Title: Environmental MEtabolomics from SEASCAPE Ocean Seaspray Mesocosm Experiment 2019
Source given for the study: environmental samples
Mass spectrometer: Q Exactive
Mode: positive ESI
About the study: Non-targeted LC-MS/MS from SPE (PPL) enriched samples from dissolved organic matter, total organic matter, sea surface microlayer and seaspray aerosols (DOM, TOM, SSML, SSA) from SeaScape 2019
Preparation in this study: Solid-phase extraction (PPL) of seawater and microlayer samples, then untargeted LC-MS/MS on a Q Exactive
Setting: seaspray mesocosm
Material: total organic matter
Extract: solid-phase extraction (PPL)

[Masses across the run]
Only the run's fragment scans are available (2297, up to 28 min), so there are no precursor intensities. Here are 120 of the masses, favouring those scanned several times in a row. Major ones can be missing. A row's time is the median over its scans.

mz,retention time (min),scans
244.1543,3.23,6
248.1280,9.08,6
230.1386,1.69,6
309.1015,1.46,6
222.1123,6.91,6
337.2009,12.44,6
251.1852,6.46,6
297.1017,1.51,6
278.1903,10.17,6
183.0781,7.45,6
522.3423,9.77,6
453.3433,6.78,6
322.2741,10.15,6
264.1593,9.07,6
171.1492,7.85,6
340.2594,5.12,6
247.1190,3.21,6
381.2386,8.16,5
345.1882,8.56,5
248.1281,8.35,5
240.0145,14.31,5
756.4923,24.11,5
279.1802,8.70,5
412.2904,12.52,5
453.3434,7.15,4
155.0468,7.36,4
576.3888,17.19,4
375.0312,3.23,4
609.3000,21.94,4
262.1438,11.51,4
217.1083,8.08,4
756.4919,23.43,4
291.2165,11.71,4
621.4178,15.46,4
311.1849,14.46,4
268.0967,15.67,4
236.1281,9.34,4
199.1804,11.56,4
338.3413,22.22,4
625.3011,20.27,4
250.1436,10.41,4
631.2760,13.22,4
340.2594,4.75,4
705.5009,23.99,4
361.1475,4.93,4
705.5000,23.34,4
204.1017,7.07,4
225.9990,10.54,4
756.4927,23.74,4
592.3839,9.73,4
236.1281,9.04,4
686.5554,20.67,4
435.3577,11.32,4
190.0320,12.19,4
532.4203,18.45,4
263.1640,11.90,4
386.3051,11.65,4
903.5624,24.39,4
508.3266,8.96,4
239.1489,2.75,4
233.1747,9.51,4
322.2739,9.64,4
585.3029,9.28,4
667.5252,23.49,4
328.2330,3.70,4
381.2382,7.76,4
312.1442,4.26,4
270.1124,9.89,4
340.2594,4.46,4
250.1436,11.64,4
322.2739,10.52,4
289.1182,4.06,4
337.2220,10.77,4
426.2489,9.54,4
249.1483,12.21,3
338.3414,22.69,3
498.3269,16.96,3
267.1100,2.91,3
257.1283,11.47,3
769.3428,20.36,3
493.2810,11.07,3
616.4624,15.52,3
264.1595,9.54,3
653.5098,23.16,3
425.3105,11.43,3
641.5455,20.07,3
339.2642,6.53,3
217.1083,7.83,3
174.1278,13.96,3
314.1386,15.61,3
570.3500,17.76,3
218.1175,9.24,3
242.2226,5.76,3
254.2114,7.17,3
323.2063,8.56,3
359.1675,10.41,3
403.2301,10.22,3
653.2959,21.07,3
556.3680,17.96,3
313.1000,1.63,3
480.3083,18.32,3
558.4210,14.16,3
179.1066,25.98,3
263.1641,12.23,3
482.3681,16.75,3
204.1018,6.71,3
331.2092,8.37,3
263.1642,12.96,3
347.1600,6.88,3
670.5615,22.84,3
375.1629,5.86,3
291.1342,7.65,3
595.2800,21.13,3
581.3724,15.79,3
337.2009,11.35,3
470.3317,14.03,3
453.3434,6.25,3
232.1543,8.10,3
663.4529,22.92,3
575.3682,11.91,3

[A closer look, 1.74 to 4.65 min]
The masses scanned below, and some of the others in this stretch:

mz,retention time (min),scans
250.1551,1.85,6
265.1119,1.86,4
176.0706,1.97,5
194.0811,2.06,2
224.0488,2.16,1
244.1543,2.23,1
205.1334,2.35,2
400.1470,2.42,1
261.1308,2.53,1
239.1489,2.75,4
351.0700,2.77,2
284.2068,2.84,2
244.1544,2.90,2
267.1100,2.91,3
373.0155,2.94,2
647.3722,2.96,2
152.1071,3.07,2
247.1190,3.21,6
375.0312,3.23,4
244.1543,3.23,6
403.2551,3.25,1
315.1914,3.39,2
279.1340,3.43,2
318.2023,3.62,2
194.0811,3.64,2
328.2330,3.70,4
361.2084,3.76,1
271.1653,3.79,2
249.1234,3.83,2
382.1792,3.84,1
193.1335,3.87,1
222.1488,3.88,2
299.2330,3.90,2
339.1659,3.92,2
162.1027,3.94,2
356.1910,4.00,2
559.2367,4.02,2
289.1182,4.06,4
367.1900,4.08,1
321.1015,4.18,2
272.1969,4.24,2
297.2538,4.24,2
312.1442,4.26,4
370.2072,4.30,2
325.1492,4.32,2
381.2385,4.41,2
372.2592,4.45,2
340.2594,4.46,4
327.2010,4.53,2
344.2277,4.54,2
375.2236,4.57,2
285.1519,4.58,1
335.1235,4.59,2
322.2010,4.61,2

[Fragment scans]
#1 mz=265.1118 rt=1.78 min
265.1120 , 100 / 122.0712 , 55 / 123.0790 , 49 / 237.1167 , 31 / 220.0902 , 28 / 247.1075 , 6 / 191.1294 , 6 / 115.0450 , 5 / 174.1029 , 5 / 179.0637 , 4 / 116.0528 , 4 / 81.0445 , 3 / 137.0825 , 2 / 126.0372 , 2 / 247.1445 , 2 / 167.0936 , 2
Ion formula C12H17N4OS+; adduct and structure open.
Assigned peaks: m/z 265.1120 precursor; m/z 237.1167 C11H17N4S+ loss of CO; m/z 220.0902 C11H14N3S+ loss of CH3NO; m/z 191.1294 C10H15N4+ loss of C2H2OS; m/z 179.0637 C9H11N2S+ loss of C3H6N2O; m/z 174.1029 C10H12N3+ loss of C2H5NOS; m/z 137.0825 C6H9N4+ loss of C6H8OS; m/z 123.0790 C6H9N3+•; m/z 122.0712 C6H8N3+ loss of C6H9NOS; m/z 116.0528 C5H10NS+ loss of C7H7N3O; m/z 81.0445 C4H5N2+ loss of C8H12N2OS

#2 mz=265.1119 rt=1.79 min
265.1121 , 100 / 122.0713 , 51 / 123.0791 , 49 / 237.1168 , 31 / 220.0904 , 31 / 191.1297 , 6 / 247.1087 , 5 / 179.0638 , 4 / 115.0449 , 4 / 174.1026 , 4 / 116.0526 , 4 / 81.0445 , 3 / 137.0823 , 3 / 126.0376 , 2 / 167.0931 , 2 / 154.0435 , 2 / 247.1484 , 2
Ion formula C12H17N4OS+; adduct and structure open.
Assigned peaks: m/z 265.1121 precursor; m/z 237.1168 C11H17N4S+ loss of CO; m/z 220.0904 C11H14N3S+ loss of CH3NO; m/z 191.1297 C10H15N4+ loss of C2H2OS; m/z 179.0638 C9H11N2S+ loss of C3H6N2O; m/z 174.1026 C10H12N3+ loss of C2H5NOS; m/z 137.0823 C6H9N4+ loss of C6H8OS; m/z 126.0376 C6H8NS+ loss of C6H9N3O; m/z 123.0791 C6H9N3+•; m/z 122.0713 C6H8N3+ loss of C6H9NOS; m/z 116.0526 C5H10NS+ loss of C7H7N3O; m/z 81.0445 C4H5N2+ loss of C8H12N2OS

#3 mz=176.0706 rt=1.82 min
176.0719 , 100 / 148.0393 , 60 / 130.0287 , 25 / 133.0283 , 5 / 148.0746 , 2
Ion formula C10H10NO2+; adduct and structure open.
Assigned peaks: m/z 176.0719 precursor; m/z 148.0393 C8H6NO2+ loss of C2H4; m/z 133.0283 C8H5O2+ loss of C2H5N

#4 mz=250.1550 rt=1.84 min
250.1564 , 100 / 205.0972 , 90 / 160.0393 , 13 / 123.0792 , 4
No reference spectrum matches. Formula candidates: C13H20N3O2+ 0.72. The first would be C13H19N3O2 as [M+H]+. Losses from the precursor: C2H7N to 205.0972.

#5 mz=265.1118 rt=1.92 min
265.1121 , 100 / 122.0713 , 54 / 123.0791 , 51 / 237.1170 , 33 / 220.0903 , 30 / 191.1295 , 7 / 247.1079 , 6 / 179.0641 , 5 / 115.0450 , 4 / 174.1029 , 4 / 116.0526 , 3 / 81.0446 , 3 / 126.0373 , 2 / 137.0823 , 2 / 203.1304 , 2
Ion formula C12H17N4OS+; adduct and structure open.
Assigned peaks: m/z 265.1121 precursor; m/z 237.1170 C11H17N4S+ loss of CO; m/z 220.0903 C11H14N3S+ loss of CH3NO; m/z 191.1295 C10H15N4+ loss of C2H2OS; m/z 179.0641 C9H11N2S+ loss of C3H6N2O; m/z 174.1029 C10H12N3+ loss of C2H5NOS; m/z 126.0373 C6H8NS+ loss of C6H9N3O; m/z 123.0791 C6H9N3+•; m/z 122.0713 C6H8N3+ loss of C6H9NOS; m/z 116.0526 C5H10NS+ loss of C7H7N3O; m/z 81.0446 C4H5N2+ loss of C8H12N2OS

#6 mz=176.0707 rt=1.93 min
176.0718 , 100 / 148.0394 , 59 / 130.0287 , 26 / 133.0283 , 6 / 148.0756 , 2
Ion formula C10H10NO2+; adduct and structure open.
Assigned peaks: m/z 176.0718 precursor; m/z 148.0394 C8H6NO2+ loss of C2H4; m/z 133.0283 C8H5O2+ loss of C2H5N

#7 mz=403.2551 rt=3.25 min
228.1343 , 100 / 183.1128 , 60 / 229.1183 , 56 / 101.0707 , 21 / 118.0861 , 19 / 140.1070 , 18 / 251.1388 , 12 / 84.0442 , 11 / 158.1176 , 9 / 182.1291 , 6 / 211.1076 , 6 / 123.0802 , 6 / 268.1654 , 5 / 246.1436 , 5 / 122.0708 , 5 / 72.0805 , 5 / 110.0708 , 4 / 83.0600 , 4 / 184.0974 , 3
Best ion formula, uncertain: C18H35N4O6+.
Assigned peaks: m/z 268.1654 C13H22N3O3+ loss of C5H13NO3; m/z 229.1183 C10H17N2O4+ loss of C8H18N2O2; m/z 228.1343 C10H18N3O3+ loss of C8H17NO3; m/z 211.1076 C10H15N2O3+ loss of C8H20N2O3; m/z 183.1128 C9H15N2O2+; m/z 182.1291 C9H16N3O+; m/z 158.1176 C8H16NO2+; m/z 140.1070 C8H14NO+; m/z 123.0802 C8H11O+; m/z 122.0708 C6H8N3+; m/z 118.0861 C5H12NO2+; m/z 110.0708 C5H8N3+; m/z 101.0707 C4H9N2O+; m/z 84.0442 C4H6NO+; m/z 72.0805 C4H10N+

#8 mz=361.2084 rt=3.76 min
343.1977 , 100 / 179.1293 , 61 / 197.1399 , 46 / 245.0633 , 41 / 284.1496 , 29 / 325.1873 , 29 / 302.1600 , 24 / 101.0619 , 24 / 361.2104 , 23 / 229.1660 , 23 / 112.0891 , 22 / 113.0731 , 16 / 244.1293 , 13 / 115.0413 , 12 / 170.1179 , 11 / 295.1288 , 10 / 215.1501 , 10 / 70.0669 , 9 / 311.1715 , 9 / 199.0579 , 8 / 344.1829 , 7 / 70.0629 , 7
Best ion formula, uncertain: C15H29N4O6+.
Assigned peaks: m/z 361.2104 precursor; m/z 343.1977 C15H27N4O5+ loss of H2O; m/z 325.1873 C15H25N4O4+ loss of 2 H2O; m/z 311.1715 C14H23N4O4+; m/z 302.1600 C14H24NO6+ loss of CH5N3; m/z 284.1496 C14H22NO5+ loss of CH7N3O; m/z 245.0633 C8H11N3O6+•; m/z 244.1293 C10H18N3O4+ loss of C5H11NO2; m/z 229.1660 C10H21N4O2+ loss of C5H8O4; m/z 215.1501 C9H19N4O2+ loss of C6H10O4; m/z 197.1399 C9H17N4O+ loss of C6H12O5; m/z 179.1293 C9H15N4+ loss of C6H14O6; m/z 170.1179 C9H16NO2+ loss of C6H13N3O4; m/z 115.0413 C8H5N+•

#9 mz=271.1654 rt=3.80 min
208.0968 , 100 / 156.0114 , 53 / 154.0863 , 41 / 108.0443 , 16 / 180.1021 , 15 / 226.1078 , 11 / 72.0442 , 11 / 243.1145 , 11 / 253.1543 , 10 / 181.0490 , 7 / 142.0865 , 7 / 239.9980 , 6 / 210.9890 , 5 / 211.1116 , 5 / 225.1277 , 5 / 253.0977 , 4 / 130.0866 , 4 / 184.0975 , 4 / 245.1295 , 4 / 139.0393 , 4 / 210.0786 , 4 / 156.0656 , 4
Best ion formula, uncertain: C13H23N2O4+.
Assigned peaks: m/z 253.1543 C13H21N2O3+ loss of H2O; m/z 226.1078 C11H16NO4+ loss of C2H7N; m/z 208.0968 C11H14NO3+; m/z 184.0975 C9H14NO3+ loss of C4H9NO; m/z 180.1021 C10H14NO2+ loss of C3H9NO2; m/z 154.0863 C8H12NO2+ loss of C5H11NO2; m/z 142.0865 C7H12NO2+ loss of C6H11NO2; m/z 130.0866 C6H12NO2+ loss of C7H11NO2; m/z 108.0443 C6H6NO+ loss of C7H17NO3; m/z 72.0442 C3H6NO+ loss of C10H17NO3

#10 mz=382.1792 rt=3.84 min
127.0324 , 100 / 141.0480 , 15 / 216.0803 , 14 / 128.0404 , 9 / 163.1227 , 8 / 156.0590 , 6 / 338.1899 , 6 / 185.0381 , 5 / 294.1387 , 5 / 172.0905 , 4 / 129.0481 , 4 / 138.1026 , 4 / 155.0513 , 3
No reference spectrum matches. Formula candidates: C18H28N3O4S+ 0.55. The first would be C18H27N3O4S as [M+H]+. Assuming C18H28N3O4S+: assigned product ions: 338.1899 C17H28N3O2S+, 163.1227 C10H15N2+, 156.0590 C6H10N3S+, 141.0480 C6H9N2S+, 127.0324 C5H7N2S+.

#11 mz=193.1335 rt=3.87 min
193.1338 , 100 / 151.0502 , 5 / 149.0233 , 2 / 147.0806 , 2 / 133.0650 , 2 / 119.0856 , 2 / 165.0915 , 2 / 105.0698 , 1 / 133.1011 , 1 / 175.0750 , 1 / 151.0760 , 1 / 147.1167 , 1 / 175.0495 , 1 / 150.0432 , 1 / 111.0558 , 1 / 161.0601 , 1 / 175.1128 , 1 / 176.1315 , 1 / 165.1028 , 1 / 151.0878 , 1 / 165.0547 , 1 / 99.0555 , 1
Best ion formula, uncertain: C11H17N2O+.

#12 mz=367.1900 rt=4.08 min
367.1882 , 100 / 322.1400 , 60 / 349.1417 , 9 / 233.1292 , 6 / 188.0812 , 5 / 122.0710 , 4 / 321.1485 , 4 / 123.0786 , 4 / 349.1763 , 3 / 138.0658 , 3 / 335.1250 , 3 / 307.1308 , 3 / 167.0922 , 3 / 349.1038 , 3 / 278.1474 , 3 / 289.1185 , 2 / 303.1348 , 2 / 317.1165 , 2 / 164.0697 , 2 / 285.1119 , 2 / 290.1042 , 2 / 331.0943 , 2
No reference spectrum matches. No confident formula. By mass alone: 138.0658 C6H8N3O+, 122.0710 C6H8N3+.

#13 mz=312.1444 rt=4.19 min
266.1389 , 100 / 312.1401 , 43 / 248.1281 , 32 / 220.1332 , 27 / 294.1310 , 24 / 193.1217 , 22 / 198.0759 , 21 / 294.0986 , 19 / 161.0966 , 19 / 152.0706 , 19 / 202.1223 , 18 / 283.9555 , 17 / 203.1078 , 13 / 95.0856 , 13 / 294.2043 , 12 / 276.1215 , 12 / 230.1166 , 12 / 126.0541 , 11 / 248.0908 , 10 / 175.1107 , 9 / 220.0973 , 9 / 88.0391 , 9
[M+H]+ of C15H21NO6. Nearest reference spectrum 3-Pyrrolidineacetic acid, 2-carboxy-4-[(1Z,3E,5R)-5-carboxy-1-methyl-1,3-hexadien-1-yl]-, (2S,3S,4S)-, C(C(=O)O)C1C(C(C)=CC=CC(C)C(=O)O)CNC1C(=O)O; the fit is partial, so an isomer is as likely. Class: Carboxylic acids and derivatives.
Assigned peaks: m/z 266.1389 C14H20NO4+ loss of CH2O2; m/z 248.1281 C14H18NO3+ loss of CH2O2 + H2O; m/z 230.1166 C14H16NO2+; m/z 220.1332 C13H18NO2+ loss of C2H4O4; m/z 202.1223 C13H16NO+ loss of C2H6O5; m/z 198.0759 C9H12NO4+ loss of C6H10O2; m/z 193.1217 C12H17O2+ loss of C3H5NO4; m/z 175.1107 C12H15O+ loss of C3H7NO5; m/z 161.0966 C11H13O+ loss of C4H9NO5; m/z 152.0706 C8H10NO2+ loss of C7H12O4; m/z 126.0541 C6H8NO2+ loss of C9H14O4; m/z 95.0856 C7H11+; m/z 88.0391 C3H6NO2+

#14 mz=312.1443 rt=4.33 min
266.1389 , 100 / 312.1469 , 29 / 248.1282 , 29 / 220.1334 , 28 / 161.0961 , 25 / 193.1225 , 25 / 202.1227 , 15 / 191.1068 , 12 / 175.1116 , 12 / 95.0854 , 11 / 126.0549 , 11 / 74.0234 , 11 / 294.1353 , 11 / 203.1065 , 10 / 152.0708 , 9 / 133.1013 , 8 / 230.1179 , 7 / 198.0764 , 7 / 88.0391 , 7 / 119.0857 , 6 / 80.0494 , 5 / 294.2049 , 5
[M+H]+, C15H21NO6, CC(=CC=CC(C)C(=O)O)C1CNC(C(=O)O)C1CC(=O)O, 3-Pyrrolidineacetic acid, 2-carboxy-4-[(1Z,3E,5R)-5-carboxy-1-methyl-1,3-hexadien-1-yl]-, (2S,3S,4S)- [level 2] Regioisomers cannot be ruled out by MS2.
Assigned peaks: m/z 312.1469 precursor; m/z 266.1389 C14H20NO4+ loss of CH2O2; m/z 248.1282 C14H18NO3+ loss of CH2O2 + H2O; m/z 230.1179 C14H16NO2+; m/z 220.1334 C13H18NO2+ loss of C2H4O4; m/z 203.1065 C13H15O2+ loss of C2H7NO4; m/z 202.1227 C13H16NO+ loss of C2H6O5; m/z 198.0764 C9H12NO4+ loss of C6H10O2; m/z 193.1225 C12H17O2+ loss of C3H5NO4; m/z 191.1068 C12H15O2+ loss of C3H7NO4; m/z 175.1116 C12H15O+ loss of C3H7NO5; m/z 161.0961 C11H13O+ loss of C4H9NO5; m/z 152.0708 C8H10NO2+ loss of C7H12O4; m/z 133.1013 C10H13+ loss of C5H9NO6; m/z 126.0549 C6H8NO2+ loss of C9H14O4; m/z 119.0857 C9H11+ loss of C6H11NO6; m/z 95.0854 C7H11+; m/z 88.0391 C3H6NO2+; m/z 80.0494 C5H6N+; m/z 74.0234 C2H4NO2+

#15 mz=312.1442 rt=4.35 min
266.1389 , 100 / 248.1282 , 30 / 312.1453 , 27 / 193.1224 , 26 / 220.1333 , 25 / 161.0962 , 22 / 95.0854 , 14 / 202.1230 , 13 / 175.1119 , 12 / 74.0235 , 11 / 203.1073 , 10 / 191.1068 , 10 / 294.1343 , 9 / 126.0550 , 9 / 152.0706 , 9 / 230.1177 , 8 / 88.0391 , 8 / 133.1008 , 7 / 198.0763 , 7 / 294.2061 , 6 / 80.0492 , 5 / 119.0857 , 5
C15H21NO6, seen as [M+H]+. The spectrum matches 3-Pyrrolidineacetic acid, 2-carboxy-4-[(1Z,3E,5R)-5-carboxy-1-methyl-1,3-hexadien-1-yl]-, (2S,3S,4S)-, CC(=CC=CC(C)C(=O)O)C1CNC(C(=O)O)C1CC(=O)O (MSI level 2). Belongs to Organic acids and derivatives > Carboxylic acids and derivatives.
Assigned peaks: m/z 312.1453 precursor; m/z 294.1343 C15H20NO5+ loss of H2O; m/z 266.1389 C14H20NO4+ loss of CH2O2; m/z 248.1282 C14H18NO3+ loss of CH2O2 + H2O; m/z 230.1177 C14H16NO2+; m/z 220.1333 C13H18NO2+ loss of C2H4O4; m/z 203.1073 C13H15O2+ loss of C2H7NO4; m/z 202.1230 C13H16NO+ loss of C2H6O5; m/z 198.0763 C9H12NO4+ loss of C6H10O2; m/z 193.1224 C12H17O2+ loss of C3H5NO4; m/z 191.1068 C12H15O2+ loss of C3H7NO4; m/z 175.1119 C12H15O+ loss of C3H7NO5; m/z 161.0962 C11H13O+ loss of C4H9NO5; m/z 152.0706 C8H10NO2+ loss of C7H12O4; m/z 133.1008 C10H13+ loss of C5H9NO6; m/z 126.0550 C6H8NO2+ loss of C9H14O4; m/z 119.0857 C9H11+ loss of C6H11NO6; m/z 95.0854 C7H11+; m/z 88.0391 C3H6NO2+; m/z 80.0492 C5H6N+; m/z 74.0235 C2H4NO2+

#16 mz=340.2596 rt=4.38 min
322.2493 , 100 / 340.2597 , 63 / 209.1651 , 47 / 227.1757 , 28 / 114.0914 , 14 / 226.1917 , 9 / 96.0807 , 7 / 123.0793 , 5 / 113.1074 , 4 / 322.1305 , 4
Likely O=C1CCCCCNC(=O)CCCCCNC(=O)CCCCCN1 (C18H33N3O3, [M+H]+).
Possible structures for C18H33N3O3 [M+H]+ (probability): O=C1CCCCCNC(=O)CCCCCNC(=O)CCCCCN1: 73%; none of these: 27%
Assigned peaks: m/z 340.2597 precursor; m/z 322.2493 C18H32N3O2+ loss of H2O; m/z 227.1757 C12H23N2O2+ loss of C6H11NO; m/z 226.1917 C12H24N3O+ loss of C6H10O2; m/z 209.1651 C12H21N2O+ loss of C6H13NO2; m/z 114.0914 C6H12NO+; m/z 96.0807 C6H10N+

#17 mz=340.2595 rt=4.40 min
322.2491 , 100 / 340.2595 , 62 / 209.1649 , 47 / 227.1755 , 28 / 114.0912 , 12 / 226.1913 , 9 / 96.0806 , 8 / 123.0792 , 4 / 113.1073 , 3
Likely O=C1CCCCCNC(=O)CCCCCNC(=O)CCCCCN1 (C18H33N3O3, [M+H]+).
Possible structures for C18H33N3O3 [M+H]+ (probability): O=C1CCCCCNC(=O)CCCCCNC(=O)CCCCCN1: 74%; none of these: 26%
Assigned peaks: m/z 340.2595 precursor; m/z 322.2491 C18H32N3O2+ loss of H2O; m/z 227.1755 C12H23N2O2+ loss of C6H11NO; m/z 226.1913 C12H24N3O+ loss of C6H10O2; m/z 209.1649 C12H21N2O+ loss of C6H13NO2; m/z 114.0912 C6H12NO+; m/z 96.0806 C6H10N+

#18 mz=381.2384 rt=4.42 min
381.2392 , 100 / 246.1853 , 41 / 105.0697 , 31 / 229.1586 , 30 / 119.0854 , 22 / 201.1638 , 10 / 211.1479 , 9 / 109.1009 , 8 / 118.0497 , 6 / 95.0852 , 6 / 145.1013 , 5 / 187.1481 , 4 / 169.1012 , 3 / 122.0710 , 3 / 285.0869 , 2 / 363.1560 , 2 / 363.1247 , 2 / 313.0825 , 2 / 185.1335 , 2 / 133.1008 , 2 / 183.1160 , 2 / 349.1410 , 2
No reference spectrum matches. Formula candidates: C20H33N2O5+ 0.54. The first would be C20H32N2O5 as [M+H]+. Assuming C20H33N2O5+: assigned ions: 246.1853 C16H24NO+, 229.1586 C16H21O+, 201.1638 C15H21+, 187.1481 C14H19+, 183.1160 C14H15+, 169.1012 C13H13+, 145.1013 C11H13+, 133.1008 C10H13+, 119.0854 C9H11+, 118.0497 C4H8NO3+, 109.1009 C8H13+, 105.0697 C8H9+, 95.0852 C7H11+.

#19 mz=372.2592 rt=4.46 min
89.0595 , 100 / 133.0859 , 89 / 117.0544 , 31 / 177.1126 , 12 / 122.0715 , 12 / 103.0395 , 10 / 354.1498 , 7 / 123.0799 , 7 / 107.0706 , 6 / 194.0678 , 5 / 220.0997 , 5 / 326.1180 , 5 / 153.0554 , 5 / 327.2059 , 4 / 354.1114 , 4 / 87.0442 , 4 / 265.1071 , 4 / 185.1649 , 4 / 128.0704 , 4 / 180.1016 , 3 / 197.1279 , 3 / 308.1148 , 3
C16H38NO8+; most likely C16H34O8 as [M+NH4]+. No structure assigned.
Assigned peaks: m/z 177.1126 C8H17O4+; m/z 153.0554 C8H9O3+; m/z 133.0859 C6H13O3+; m/z 123.0799 C8H11O+; m/z 117.0544 C5H9O3+; m/z 107.0706 C4H11O3+; m/z 103.0395 C4H7O3+; m/z 89.0595 C4H9O2+

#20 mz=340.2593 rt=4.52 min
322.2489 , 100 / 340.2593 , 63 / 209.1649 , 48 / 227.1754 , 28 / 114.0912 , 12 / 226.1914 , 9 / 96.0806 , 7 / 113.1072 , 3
Likely O=C1CCCCCNC(=O)CCCCCNC(=O)CCCCCN1 (C18H33N3O3, [M+H]+). Class: Lactams.
Possible structures for C18H33N3O3 [M+H]+ (probability): O=C1CCCCCNC(=O)CCCCCNC(=O)CCCCCN1: 74%; none of these: 26%
Assigned peaks: m/z 340.2593 precursor; m/z 322.2489 C18H32N3O2+ loss of H2O; m/z 227.1754 C12H23N2O2+ loss of C6H11NO; m/z 226.1914 C12H24N3O+ loss of C6H10O2; m/z 209.1649 C12H21N2O+ loss of C6H13NO2; m/z 114.0912 C6H12NO+; m/z 96.0806 C6H10N+

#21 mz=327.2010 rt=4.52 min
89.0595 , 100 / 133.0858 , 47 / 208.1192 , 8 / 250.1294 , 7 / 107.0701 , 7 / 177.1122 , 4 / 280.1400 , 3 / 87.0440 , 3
C14H30O8, seen as [M+H]+; assigned to heptaethylene glycol, OCCOCCOCCOCCOCCOCCOCCO.
Possible structures for C14H30O8 [M+H]+ (probability): heptaethylene glycol, OCCOCCOCCOCCOCCOCCOCCO: 90%; none of these: 10%
Assigned peaks: m/z 177.1122 C8H17O4+ (*CCOCCOCCOCCO); m/z 133.0858 C6H13O3+ (*CCOCCOCCO); m/z 107.0701 C4H11O3+ (*OCCOCCO); m/z 89.0595 C4H9O2+ (*CCOCCO)

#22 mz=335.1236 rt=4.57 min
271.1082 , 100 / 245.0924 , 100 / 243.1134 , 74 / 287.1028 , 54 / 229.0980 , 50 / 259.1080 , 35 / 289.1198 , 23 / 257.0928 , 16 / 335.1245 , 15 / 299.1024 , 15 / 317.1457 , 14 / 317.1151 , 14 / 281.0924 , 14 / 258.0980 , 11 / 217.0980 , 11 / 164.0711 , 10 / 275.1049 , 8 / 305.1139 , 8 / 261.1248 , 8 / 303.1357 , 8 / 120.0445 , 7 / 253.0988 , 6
C16H19N2O6+; most likely C16H18N2O6 as [M+H]+. No structure assigned.
Assigned peaks: m/z 335.1245 precursor; m/z 305.1139 C15H17N2O5+ loss of CH2O; m/z 299.1024 C16H15N2O4+ loss of 2 H2O; m/z 287.1028 C15H15N2O4+ loss of CH4O2; m/z 281.0924 C16H13N2O3+ loss of 3 H2O; m/z 271.1082 C15H15N2O3+ loss of CH2O2 + H2O; m/z 259.1080 C14H15N2O3+ loss of C2H4O3; m/z 257.0928 C14H13N2O3+ loss of C2H6O3; m/z 245.0924 C13H13N2O3+ loss of C3H6O3; m/z 243.1134 C14H15N2O2+ loss of C2H4O4; m/z 229.0980 C13H13N2O2+ loss of C3H6O4; m/z 164.0711 C9H10NO2+ loss of C7H9NO4; m/z 120.0445 C7H6NO+

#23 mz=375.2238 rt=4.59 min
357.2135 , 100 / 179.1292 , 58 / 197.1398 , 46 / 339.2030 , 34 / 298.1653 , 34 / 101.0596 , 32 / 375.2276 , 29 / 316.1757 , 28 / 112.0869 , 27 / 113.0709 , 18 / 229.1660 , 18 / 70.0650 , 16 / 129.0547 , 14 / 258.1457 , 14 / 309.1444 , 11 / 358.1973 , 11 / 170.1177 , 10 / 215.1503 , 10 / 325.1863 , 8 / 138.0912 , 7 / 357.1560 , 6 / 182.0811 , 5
C16H31N4O6+; most likely C16H30N4O6 as [M+H]+. No structure assigned.
Assigned peaks: m/z 375.2276 precursor; m/z 358.1973 C16H28N3O6+ loss of NH3; m/z 357.2135 C16H29N4O5+ loss of H2O; m/z 339.2030 C16H27N4O4+ loss of 2 H2O; m/z 325.1863 C15H25N4O4+; m/z 316.1757 C15H26NO6+ loss of CH5N3; m/z 298.1653 C15H24NO5+ loss of CH7N3O; m/z 229.1660 C10H21N4O2+ loss of C6H10O4; m/z 215.1503 C9H19N4O2+ loss of C7H12O4; m/z 197.1398 C9H17N4O+ loss of C7H14O5; m/z 182.0811 C9H12NO3+ loss of C7H19N3O3; m/z 179.1292 C9H15N4+ loss of C7H16O6; m/z 170.1177 C9H16NO2+; m/z 138.0912 C8H12NO+; m/z 129.0547 C6H9O3+; m/z 113.0709 C5H9N2O+; m/z 112.0869 C5H10N3+; m/z 101.0596 C5H9O2+; m/z 70.0650 C4H8N+

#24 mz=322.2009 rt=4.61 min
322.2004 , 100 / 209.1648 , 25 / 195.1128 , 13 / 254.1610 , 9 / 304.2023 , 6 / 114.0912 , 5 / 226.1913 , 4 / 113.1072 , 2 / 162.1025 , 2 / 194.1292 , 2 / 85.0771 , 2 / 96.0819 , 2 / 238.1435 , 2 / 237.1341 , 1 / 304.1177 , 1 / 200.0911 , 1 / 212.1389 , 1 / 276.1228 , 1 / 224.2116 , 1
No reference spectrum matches. No confident formula. By mass alone: 162.1025 C9H12N3+, 114.0912 C6H12NO+, 113.1072 C6H13N2+.

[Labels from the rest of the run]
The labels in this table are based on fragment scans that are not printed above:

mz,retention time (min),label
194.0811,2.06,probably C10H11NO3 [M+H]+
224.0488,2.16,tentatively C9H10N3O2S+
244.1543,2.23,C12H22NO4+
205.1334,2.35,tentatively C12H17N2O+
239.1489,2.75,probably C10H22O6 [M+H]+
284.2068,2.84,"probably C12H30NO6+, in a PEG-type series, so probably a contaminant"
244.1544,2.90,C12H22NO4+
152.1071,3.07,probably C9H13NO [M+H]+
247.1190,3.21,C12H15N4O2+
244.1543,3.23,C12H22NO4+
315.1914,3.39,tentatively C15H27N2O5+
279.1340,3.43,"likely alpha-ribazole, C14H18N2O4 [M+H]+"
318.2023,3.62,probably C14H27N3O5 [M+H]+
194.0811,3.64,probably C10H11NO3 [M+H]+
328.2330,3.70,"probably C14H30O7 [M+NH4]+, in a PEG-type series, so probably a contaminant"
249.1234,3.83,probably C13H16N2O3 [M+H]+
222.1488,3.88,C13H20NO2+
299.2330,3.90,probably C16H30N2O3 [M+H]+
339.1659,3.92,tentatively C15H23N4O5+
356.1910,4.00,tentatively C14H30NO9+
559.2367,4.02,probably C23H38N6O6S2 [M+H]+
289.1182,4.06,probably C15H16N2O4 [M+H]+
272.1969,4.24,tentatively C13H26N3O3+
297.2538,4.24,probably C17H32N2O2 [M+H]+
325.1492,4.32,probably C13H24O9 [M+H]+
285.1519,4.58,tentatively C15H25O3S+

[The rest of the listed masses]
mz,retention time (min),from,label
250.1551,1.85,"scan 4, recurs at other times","not assigned (perhaps background, or a peak's tail)"
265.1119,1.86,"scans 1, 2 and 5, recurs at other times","C12H17N4OS+ (perhaps background, or a peak's tail)"
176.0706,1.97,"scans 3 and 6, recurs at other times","C10H10NO2+ (perhaps background, or a peak's tail)"
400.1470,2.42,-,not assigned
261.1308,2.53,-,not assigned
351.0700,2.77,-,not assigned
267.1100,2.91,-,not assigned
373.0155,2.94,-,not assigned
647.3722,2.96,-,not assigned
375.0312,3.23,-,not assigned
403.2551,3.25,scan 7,tentatively C18H35N4O6+
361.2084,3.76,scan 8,tentatively C15H29N4O6+
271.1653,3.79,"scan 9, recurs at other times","tentatively C13H23N2O4+ (perhaps background, or a peak's tail)"
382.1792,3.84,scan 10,not assigned
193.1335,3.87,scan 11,tentatively C11H17N2O+
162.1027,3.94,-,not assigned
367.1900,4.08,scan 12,not assigned
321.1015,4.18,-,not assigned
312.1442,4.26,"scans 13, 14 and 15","putatively 3-Pyrrolidineacetic acid, 2-carboxy-4-[(1Z,3E,5R)-5-carboxy-1-methyl-1,3-hexadien-1-yl]-, (2S,3S,4S)-, C15H21NO6 [M+H]+"
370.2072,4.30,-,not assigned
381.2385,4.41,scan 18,not assigned
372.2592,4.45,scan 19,"probably C16H34O8 [M+NH4]+, in a PEG-type series, so probably a contaminant"
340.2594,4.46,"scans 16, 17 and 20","likely O=C1CCCCCNC(=O)CCCCCNC(=O)CCCCCN1, C18H33N3O3 [M+H]+, usually a lab contaminant"
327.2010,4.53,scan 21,"heptaethylene glycol, C14H30O8 [M+H]+, usually a lab contaminant"
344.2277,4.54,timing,"probably [M+NH4]+ of the molecule that gives 327.2010 (heptaethylene glycol), usually a lab contaminant"
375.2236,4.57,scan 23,probably C16H30N4O6 [M+H]+
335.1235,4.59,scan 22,probably C16H18N2O6 [M+H]+
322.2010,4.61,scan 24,not assigned

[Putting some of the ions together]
- At 4.53 min, 2 masses probably come from one molecule, heptaethylene glycol (C14H30O8), usually a lab contaminant: 327.2010 [M+H]+ and 344.2277 [M+NH4]+.